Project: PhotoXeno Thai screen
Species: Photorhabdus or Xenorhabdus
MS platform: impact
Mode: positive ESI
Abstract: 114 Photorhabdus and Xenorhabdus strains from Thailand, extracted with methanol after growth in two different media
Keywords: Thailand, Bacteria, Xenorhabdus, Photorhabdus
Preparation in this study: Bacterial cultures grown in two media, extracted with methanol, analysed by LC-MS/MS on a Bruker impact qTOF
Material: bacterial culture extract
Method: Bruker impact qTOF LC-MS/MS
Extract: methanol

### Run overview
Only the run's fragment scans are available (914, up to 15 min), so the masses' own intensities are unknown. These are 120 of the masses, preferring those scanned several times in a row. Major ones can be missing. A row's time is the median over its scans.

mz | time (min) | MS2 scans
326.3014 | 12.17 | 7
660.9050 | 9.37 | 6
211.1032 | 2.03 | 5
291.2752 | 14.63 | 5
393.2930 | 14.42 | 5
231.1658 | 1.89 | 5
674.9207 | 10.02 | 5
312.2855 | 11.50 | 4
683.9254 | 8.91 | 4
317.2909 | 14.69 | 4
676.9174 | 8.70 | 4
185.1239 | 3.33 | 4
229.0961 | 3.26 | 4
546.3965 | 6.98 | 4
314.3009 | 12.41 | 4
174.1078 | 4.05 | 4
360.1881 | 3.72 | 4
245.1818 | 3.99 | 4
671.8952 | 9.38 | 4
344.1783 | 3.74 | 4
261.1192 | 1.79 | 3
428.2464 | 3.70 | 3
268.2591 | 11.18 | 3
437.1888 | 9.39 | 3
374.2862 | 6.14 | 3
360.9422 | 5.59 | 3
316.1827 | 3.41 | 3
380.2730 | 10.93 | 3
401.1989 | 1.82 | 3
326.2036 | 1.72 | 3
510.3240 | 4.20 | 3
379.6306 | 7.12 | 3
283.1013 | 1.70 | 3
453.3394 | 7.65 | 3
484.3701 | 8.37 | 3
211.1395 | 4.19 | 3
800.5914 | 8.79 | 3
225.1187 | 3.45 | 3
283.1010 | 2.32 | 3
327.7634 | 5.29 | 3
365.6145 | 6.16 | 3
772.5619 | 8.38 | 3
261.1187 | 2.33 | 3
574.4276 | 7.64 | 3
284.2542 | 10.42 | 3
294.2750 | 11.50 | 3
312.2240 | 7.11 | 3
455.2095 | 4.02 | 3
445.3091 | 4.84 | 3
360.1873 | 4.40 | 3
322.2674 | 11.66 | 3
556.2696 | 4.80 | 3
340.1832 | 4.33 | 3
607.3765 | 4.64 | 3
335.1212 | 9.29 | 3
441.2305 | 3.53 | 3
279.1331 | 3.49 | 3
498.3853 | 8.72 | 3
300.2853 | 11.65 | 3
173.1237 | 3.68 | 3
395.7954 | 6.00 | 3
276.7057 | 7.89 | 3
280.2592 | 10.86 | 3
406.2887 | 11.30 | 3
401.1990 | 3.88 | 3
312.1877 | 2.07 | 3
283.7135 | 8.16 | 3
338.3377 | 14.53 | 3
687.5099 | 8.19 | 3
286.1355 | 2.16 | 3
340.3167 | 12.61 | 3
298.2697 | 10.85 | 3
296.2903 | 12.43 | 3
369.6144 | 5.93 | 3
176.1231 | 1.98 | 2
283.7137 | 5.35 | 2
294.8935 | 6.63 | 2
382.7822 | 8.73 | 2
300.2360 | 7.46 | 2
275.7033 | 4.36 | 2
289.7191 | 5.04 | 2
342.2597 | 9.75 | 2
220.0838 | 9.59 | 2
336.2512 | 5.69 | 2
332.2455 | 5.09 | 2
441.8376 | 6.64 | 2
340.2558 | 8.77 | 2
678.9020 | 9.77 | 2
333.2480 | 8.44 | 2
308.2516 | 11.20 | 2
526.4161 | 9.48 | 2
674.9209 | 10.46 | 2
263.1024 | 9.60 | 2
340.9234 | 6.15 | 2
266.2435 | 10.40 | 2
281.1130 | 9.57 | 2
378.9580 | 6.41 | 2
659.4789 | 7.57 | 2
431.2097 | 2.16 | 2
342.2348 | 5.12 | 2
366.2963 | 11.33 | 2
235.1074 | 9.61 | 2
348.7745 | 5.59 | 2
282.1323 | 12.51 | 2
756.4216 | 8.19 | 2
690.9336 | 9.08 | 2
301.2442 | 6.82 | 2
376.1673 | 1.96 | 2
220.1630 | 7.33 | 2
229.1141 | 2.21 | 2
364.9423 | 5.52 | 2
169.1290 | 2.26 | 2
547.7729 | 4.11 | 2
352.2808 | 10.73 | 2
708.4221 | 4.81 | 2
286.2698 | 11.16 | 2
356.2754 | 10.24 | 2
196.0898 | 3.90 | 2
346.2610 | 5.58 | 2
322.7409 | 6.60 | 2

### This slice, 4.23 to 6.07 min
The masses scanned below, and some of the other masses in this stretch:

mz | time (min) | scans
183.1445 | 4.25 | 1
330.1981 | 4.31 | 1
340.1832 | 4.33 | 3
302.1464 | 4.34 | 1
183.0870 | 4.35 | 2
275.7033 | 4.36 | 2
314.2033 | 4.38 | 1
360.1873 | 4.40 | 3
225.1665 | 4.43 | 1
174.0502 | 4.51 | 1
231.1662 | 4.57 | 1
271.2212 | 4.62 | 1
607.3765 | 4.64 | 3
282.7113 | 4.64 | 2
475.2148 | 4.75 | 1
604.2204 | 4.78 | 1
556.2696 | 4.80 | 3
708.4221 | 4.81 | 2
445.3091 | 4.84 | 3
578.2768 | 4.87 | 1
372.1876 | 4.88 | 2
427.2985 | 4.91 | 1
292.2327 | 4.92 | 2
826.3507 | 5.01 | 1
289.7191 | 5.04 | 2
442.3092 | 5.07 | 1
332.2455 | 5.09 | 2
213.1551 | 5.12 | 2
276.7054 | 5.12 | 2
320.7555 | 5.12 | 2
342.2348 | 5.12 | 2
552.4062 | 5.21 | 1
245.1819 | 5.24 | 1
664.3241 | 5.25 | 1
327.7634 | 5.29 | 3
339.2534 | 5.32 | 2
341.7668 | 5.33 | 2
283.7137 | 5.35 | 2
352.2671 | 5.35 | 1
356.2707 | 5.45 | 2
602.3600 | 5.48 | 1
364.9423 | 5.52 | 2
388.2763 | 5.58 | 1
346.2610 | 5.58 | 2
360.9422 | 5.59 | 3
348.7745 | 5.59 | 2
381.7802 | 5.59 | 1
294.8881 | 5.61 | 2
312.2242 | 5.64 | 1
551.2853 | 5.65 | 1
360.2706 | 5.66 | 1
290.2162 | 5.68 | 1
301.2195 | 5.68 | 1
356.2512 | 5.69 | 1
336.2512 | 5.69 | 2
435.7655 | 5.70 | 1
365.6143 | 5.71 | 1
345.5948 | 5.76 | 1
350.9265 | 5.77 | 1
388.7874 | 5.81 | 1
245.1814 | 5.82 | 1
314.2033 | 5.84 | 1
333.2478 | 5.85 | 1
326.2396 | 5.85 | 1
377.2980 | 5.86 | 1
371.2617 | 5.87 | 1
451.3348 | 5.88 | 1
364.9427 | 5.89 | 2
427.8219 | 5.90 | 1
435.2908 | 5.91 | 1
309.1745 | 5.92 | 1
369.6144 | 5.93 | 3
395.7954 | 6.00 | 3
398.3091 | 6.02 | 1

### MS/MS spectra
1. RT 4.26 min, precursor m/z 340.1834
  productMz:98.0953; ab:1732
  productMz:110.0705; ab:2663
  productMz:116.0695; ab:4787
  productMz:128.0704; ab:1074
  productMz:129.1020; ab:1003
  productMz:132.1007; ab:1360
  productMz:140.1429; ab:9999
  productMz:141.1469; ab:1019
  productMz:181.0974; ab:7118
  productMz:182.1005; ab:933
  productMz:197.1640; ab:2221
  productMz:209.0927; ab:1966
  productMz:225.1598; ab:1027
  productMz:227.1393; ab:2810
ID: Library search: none. Tentative formulas, best first: C16H26N3O5+, score 0.17. Low-mass fragments fit 140.1429 C9H18N+, 116.0695 C5H10NO2+, 98.0953 C6H12N+.

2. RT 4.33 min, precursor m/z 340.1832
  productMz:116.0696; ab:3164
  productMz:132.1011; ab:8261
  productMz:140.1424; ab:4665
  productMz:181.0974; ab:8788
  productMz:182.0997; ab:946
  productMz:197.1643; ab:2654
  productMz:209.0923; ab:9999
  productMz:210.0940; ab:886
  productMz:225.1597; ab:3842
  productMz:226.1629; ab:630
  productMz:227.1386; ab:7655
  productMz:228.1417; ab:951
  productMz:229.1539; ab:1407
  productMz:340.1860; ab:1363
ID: Likely formula C16H25N3O5 ([M+H]+, ion C16H26N3O5+). A better scan would help confirm this.
Peaks: 116.0696 C5H10NO2+; 132.1011 C6H14NO2+; 140.1424 C9H18N+; 181.0974 C9H13N2O2+; 197.1643 C11H21N2O+; 209.0923 C10H13N2O3+; 225.1597 C12H21N2O2+; 227.1386 C11H19N2O3+; 229.1539 C11H21N2O3+; 340.1860 precursor

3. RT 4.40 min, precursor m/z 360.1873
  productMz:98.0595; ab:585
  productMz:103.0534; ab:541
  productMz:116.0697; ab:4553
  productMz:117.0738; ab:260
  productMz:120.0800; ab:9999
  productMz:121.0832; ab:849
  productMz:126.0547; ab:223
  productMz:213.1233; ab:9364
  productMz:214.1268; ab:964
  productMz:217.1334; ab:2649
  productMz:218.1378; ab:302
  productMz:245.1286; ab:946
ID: [M+H]+ of C19H25N3O4; probably Phe-Pro-Pro, NC(Cc1ccccc1)C(=O)N1CCCC1C(=O)N1CCCC1C(=O)O or a near isomer. Likely class: Polypeptides.
Peaks: 98.0595 C5H8NO+; 103.0534 C8H7+; 116.0697 C5H10NO2+; 120.0800 C8H10N+; 213.1233 C10H17N2O3+; 217.1334 C13H17N2O+; 245.1286 C14H17N2O2+

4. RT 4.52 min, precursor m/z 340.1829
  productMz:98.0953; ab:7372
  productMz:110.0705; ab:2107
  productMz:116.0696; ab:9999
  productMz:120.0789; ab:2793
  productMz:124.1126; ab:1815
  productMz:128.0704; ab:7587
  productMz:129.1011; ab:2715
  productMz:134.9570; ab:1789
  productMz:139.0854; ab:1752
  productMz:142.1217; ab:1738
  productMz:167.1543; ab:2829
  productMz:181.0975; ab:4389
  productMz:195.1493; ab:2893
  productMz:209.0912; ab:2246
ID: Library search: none. Tentative formulas, best first: C16H26N3O5+, score 0.15. Low-mass fragments fit 167.1543 C10H19N2+, 124.1126 C8H14N+, 116.0696 C5H10NO2+, 98.0953 C6H12N+.

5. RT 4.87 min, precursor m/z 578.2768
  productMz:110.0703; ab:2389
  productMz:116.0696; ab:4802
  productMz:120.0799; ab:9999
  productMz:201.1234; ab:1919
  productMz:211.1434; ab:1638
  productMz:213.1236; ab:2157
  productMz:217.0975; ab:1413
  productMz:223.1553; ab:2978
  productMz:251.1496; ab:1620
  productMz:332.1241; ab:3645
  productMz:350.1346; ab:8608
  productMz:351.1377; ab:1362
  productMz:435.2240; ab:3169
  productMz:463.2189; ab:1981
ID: Likely formula C27H39N5O9 ([M+H]+, ion C27H40N5O9+). Likely class: Polypeptides. A better scan would help confirm this.
Peaks: 110.0703 C5H8N3+; 116.0696 C5H10NO2+; 120.0799 C8H10N+; 201.1234 C9H17N2O3+; 211.1434 C11H19N2O2+; 213.1236 C10H17N2O3+; 332.1241 C16H18N3O5+; 350.1346 C16H20N3O6+; 463.2189 C22H31N4O7+

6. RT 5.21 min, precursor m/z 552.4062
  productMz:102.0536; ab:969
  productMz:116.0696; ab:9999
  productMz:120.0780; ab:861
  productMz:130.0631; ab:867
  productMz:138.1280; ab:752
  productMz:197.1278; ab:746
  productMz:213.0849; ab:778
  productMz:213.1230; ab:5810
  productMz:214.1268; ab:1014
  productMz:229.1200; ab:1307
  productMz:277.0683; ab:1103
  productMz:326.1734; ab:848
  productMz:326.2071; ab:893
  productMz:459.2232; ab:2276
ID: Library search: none. No formula scored well. Low-mass fragments fit 138.1280 C9H16N+, 116.0696 C5H10NO2+, 102.0536 C4H8NO2+.

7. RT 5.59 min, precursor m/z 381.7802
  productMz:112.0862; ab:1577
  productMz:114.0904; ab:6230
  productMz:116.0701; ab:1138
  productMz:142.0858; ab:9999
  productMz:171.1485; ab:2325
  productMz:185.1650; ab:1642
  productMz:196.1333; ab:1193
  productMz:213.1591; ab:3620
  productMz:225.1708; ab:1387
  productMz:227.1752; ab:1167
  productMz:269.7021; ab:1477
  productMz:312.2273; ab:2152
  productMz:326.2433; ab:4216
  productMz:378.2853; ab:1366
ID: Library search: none. No formula scored well. Low-mass fragments fit 116.0701 C5H10NO2+.

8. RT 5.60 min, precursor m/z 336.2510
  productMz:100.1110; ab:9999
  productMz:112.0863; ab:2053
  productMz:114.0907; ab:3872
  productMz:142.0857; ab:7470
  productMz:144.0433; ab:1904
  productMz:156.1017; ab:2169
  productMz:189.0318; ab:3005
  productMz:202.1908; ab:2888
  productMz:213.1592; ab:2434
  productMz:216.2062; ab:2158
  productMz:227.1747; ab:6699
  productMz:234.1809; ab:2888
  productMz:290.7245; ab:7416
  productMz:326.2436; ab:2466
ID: Likely formula C20H33NO3 ([M+H]+, ion C20H34NO3+).
Peaks: 100.1110 C6H14N+; 114.0907 C6H12NO+; 142.0857 C7H12NO2+; 144.0433 C9H6NO+; 156.1017 C8H14NO2+
Chance of each structure for C20H33NO3 [M+H]+: Oxeladin, CCN(CC)CCOCCOC(=O)C(CC)(CC)c1ccccc1, p=0.25; CCCCCCCCCCCNC(Cc1ccc(O)cc1)C(=O)O, p=0.06; something else, p=0.69

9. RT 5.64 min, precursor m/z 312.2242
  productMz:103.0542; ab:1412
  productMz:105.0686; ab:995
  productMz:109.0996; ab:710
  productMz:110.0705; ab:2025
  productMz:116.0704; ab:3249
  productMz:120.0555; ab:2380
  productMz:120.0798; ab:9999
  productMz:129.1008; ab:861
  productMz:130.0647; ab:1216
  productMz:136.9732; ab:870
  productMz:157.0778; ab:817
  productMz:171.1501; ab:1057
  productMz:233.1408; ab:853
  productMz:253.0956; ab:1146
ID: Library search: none. Tentative formulas, best first: C16H30N3O3+, score 0.09. Low-mass fragments fit 171.1501 C9H19N2O+, 116.0704 C5H10NO2+.

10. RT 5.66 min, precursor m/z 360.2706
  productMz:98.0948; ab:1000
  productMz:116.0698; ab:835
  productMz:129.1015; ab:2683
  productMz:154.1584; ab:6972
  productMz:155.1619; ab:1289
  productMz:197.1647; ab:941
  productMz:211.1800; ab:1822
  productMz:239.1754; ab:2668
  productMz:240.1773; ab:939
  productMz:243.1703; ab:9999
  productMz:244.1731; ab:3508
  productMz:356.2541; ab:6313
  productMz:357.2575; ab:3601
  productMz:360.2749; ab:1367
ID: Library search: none. No formula scored well. Low-mass fragments fit 154.1584 C10H20N+, 116.0698 C5H10NO2+, 98.0948 C6H12N+.

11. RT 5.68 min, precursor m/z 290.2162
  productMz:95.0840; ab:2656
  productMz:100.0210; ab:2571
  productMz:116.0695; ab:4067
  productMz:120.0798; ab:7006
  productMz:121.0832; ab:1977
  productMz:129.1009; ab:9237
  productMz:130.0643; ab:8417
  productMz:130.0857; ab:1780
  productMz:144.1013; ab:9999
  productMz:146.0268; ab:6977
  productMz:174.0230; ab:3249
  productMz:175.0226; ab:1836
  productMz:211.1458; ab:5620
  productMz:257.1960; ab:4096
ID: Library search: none. No formula scored well. Low-mass fragments fit 116.0695 C5H10NO2+.

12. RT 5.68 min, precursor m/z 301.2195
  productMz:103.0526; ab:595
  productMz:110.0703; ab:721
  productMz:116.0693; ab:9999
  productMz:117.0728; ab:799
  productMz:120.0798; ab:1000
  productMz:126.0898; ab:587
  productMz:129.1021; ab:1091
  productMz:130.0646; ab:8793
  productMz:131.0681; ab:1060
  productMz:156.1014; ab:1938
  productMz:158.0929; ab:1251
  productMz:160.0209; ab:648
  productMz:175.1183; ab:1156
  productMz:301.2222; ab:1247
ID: Tentative composition C14H29N4O3+. A better scan would help confirm this.
Peaks: 103.0526 C8H7+; 110.0703 C5H8N3+; 116.0693 C5H10NO2+; 120.0798 C8H10N+; 126.0898 C7H12NO+; 130.0646 C9H8N+; 156.1014 C8H14NO2+; 175.1183 C6H15N4O2+; 301.2222 precursor

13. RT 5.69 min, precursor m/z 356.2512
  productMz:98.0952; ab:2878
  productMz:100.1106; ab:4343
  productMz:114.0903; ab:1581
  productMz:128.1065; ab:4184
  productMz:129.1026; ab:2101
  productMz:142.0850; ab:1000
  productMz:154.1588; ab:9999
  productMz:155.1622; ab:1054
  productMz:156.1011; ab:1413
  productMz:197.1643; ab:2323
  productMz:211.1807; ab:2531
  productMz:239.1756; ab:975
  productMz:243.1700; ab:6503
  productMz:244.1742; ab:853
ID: Likely formula C18H33N3O4 ([M+H]+, ion C18H34N3O4+). A better scan would help confirm this.
Peaks: 98.0952 C6H12N+; 100.1106 C6H14N+; 114.0903 C6H12NO+; 128.1065 C7H14NO+; 142.0850 C7H12NO2+; 154.1588 C10H20N+; 156.1011 C8H14NO2+; 197.1643 C11H21N2O+; 211.1807 C12H23N2O+; 239.1756 C13H23N2O2+

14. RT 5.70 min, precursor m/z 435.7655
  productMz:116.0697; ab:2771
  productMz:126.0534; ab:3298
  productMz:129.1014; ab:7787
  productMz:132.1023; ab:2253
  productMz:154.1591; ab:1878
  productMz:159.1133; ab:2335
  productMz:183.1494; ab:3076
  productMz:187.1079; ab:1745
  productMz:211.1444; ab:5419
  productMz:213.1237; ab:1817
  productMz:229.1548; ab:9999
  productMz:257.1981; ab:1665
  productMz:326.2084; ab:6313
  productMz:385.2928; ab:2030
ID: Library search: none. No formula scored well. Low-mass fragments fit 154.1591 C10H20N+, 116.0697 C5H10NO2+.

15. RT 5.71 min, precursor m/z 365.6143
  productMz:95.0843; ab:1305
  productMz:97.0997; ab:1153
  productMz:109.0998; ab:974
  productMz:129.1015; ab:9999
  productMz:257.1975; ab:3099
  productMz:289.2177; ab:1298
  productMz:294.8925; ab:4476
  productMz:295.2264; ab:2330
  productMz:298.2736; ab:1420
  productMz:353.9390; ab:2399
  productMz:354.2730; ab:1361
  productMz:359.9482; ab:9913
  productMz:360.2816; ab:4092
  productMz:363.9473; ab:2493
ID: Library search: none. No formula scored well. Low-mass fragments fit 97.0997 C7H13+.

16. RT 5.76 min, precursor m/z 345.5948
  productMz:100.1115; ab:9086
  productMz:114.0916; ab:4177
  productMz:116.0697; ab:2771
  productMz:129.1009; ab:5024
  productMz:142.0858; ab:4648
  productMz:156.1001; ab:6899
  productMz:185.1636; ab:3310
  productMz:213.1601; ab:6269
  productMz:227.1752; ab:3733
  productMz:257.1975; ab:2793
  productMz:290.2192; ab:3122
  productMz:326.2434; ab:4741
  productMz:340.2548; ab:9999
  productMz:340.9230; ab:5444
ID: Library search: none. No formula scored well. Low-mass fragments fit 116.0697 C5H10NO2+, 100.1115 C6H14N+.

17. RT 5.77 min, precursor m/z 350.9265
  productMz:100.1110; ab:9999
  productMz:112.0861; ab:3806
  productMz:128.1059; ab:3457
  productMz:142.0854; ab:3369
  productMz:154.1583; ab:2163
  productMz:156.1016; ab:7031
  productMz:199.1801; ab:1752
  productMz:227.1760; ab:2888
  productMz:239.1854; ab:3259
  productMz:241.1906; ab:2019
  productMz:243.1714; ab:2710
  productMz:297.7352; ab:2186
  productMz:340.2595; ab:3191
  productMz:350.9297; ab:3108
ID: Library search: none. No formula scored well. Low-mass fragments fit 100.1110 C6H14N+.

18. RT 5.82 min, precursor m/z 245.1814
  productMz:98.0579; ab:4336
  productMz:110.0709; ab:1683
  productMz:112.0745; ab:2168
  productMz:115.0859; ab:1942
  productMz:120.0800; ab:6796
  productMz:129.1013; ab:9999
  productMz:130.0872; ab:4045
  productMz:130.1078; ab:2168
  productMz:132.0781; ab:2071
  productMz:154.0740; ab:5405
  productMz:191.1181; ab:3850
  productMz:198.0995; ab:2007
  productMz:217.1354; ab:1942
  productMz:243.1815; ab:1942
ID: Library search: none. Tentative formulas, best first: C12H25N2O3+, score 0.10.

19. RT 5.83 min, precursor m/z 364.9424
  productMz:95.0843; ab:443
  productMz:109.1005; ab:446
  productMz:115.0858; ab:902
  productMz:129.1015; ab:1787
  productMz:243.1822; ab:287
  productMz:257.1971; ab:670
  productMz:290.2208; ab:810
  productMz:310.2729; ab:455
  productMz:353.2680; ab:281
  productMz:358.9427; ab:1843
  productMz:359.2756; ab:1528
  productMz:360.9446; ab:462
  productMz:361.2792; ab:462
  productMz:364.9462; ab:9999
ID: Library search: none. No formula scored well. Low-mass fragments fit 115.0858 C5H11N2O+.

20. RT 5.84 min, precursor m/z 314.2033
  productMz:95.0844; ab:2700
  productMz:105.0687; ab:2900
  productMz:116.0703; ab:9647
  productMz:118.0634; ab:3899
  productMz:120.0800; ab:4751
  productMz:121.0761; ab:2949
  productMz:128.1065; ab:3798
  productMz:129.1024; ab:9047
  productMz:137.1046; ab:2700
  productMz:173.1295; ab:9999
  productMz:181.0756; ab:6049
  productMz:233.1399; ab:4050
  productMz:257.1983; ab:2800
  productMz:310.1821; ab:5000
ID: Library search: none. No formula scored well. Low-mass fragments fit 116.0703 C5H10NO2+.

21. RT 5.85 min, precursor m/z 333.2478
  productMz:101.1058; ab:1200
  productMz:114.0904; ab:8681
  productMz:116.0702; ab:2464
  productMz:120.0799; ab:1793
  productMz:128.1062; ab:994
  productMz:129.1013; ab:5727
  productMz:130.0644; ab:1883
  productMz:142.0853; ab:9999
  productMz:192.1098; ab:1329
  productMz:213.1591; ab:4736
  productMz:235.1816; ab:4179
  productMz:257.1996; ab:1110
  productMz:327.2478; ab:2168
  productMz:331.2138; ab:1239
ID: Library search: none. Tentative formulas, best first: C15H33N4O4+, score 0.09. Low-mass fragments fit 116.0702 C5H10NO2+, 101.1058 C5H13N2+.

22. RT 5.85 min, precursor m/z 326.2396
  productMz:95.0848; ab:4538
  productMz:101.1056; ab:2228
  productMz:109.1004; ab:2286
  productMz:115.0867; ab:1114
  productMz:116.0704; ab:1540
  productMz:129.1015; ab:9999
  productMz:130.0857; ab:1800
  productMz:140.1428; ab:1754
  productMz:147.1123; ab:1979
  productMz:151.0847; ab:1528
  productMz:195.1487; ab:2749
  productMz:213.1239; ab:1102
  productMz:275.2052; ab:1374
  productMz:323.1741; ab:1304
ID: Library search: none. Tentative formulas, best first: C17H32N3O3+, score 0.12. Low-mass fragments fit 140.1428 C9H18N+, 116.0704 C5H10NO2+, 115.0867 C5H11N2O+, 101.1056 C5H13N2+.

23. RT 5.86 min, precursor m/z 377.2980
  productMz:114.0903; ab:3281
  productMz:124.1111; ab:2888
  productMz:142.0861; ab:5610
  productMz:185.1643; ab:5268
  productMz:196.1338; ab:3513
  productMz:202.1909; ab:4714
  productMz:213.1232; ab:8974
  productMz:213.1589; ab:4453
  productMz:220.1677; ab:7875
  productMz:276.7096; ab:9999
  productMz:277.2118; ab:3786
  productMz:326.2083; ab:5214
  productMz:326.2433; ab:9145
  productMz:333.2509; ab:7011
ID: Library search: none. No formula scored well.

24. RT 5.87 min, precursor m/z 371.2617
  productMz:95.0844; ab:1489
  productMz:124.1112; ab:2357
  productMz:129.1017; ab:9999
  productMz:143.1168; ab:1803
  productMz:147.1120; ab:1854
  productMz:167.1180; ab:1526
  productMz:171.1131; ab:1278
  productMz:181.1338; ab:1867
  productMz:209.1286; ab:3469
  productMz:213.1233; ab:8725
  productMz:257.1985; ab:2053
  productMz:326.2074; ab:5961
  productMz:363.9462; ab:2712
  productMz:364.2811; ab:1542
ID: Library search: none. Tentative formulas, best first: C18H35N4O4+, score 0.18. Mass differences fit C2H7N to 326.2074.

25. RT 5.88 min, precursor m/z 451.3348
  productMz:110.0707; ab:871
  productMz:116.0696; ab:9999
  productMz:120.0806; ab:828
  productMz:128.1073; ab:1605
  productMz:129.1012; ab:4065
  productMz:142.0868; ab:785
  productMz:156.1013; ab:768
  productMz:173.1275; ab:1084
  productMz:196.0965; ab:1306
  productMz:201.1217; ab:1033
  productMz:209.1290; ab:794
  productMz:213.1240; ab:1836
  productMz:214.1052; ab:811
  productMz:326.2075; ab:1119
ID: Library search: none. No formula scored well. Low-mass fragments fit 120.0806 C8H10N+, 116.0696 C5H10NO2+.

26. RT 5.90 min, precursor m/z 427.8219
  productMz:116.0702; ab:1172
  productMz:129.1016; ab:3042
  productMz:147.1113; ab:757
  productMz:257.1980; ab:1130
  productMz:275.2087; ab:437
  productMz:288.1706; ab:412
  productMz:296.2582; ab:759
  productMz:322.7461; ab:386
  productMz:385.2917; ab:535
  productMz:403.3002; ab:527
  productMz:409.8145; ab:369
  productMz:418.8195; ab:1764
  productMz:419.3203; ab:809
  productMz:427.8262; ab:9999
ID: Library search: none. No formula scored well. Mass differences fit H2O to 409.8145. Low-mass fragments fit 116.0702 C5H10NO2+.

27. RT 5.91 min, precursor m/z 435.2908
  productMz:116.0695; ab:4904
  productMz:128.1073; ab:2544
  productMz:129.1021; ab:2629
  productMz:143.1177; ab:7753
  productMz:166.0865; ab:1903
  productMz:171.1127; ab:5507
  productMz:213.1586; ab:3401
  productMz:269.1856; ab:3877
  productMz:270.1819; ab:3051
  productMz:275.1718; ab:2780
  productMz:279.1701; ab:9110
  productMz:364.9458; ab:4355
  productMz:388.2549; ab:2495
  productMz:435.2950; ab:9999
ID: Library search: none. No formula scored well. Low-mass fragments fit 116.0695 C5H10NO2+.

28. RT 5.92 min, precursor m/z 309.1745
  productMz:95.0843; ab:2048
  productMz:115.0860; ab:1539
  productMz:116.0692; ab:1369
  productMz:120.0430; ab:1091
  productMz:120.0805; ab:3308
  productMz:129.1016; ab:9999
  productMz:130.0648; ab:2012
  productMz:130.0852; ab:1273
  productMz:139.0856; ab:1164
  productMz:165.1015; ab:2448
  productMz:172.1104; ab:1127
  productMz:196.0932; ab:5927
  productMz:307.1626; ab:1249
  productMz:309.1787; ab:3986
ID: Likely formula C14H26N2O4 ([M+Na]+, ion C14H26N2NaO4+). A better scan would help confirm this.
Peaks: 115.0860 C5H11N2O+; 116.0692 C5H10NO2+; 120.0805 C8H10N+; 130.0648 C9H8N+; 130.0852 C6H12NO2+; 139.0856 C7H11N2O+; 165.1015 C9H13N2O+; 196.0932 C8H15NNaO3+; 309.1787 precursor

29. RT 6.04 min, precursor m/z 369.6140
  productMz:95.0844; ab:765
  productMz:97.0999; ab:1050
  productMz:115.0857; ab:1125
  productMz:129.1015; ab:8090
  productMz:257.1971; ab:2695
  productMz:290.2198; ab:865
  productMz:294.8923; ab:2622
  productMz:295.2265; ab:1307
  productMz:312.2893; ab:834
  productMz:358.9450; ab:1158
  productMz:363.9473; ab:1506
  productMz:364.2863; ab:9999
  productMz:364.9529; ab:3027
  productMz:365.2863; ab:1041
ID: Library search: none. No formula scored well. Low-mass fragments fit 115.0857 C5H11N2O+, 97.0999 C7H13+.

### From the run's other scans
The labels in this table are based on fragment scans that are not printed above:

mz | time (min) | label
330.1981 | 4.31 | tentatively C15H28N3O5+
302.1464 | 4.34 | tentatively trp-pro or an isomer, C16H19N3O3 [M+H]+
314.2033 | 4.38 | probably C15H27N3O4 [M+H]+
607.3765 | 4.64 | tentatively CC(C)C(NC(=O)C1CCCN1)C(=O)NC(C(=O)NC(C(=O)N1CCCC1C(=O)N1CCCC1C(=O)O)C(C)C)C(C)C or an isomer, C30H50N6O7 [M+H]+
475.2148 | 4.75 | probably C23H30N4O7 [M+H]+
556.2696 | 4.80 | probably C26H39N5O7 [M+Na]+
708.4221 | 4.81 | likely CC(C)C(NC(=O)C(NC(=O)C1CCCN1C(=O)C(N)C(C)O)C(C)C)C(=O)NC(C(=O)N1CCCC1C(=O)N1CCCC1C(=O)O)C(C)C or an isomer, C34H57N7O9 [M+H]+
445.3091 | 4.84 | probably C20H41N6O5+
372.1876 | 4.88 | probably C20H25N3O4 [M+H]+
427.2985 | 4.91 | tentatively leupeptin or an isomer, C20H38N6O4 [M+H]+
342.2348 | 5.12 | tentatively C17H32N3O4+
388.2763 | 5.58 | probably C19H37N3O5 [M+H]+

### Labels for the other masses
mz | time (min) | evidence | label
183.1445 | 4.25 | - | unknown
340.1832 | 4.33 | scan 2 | probably C16H25N3O5 [M+H]+
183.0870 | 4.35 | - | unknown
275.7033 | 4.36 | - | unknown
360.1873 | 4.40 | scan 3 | likely Phe-Pro-Pro or an isomer, C19H25N3O4 [M+H]+
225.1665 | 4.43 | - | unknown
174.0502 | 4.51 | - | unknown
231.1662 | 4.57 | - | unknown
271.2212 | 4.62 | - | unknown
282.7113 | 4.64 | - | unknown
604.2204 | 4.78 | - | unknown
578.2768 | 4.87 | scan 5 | probably C27H39N5O9 [M+H]+
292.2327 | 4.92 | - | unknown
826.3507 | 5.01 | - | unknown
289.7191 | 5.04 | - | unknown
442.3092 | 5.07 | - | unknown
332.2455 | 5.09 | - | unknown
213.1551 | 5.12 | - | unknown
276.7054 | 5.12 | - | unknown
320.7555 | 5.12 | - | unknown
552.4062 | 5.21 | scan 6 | unknown
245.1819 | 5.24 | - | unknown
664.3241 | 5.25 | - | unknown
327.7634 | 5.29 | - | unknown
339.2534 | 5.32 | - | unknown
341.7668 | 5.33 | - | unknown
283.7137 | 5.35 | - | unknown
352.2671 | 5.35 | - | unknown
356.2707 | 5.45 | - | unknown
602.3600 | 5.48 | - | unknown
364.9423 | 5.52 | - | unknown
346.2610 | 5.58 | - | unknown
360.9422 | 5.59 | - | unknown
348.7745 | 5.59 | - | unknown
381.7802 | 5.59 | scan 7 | unknown
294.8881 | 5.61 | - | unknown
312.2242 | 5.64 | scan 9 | unknown
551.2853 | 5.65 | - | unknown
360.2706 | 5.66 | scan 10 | unknown
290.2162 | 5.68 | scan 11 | unknown
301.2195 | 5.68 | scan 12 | tentatively C14H29N4O3+
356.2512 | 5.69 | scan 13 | probably C18H33N3O4 [M+H]+
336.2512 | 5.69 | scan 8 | probably C20H33NO3 [M+H]+
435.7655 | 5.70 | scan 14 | unknown
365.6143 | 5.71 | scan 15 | unknown
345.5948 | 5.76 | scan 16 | unknown
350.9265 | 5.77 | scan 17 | unknown
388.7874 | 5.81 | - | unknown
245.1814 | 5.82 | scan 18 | unknown
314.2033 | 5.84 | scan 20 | unknown
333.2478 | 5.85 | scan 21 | unknown
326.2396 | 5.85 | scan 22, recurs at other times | unknown (perhaps background, or a peak's tail)
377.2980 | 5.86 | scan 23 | unknown
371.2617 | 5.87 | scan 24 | unknown
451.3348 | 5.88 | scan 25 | unknown
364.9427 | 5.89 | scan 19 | unknown
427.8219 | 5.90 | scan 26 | unknown
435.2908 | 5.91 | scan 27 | unknown
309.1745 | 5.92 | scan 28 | probably C14H26N2O4 [M+Na]+
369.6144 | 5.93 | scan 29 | unknown
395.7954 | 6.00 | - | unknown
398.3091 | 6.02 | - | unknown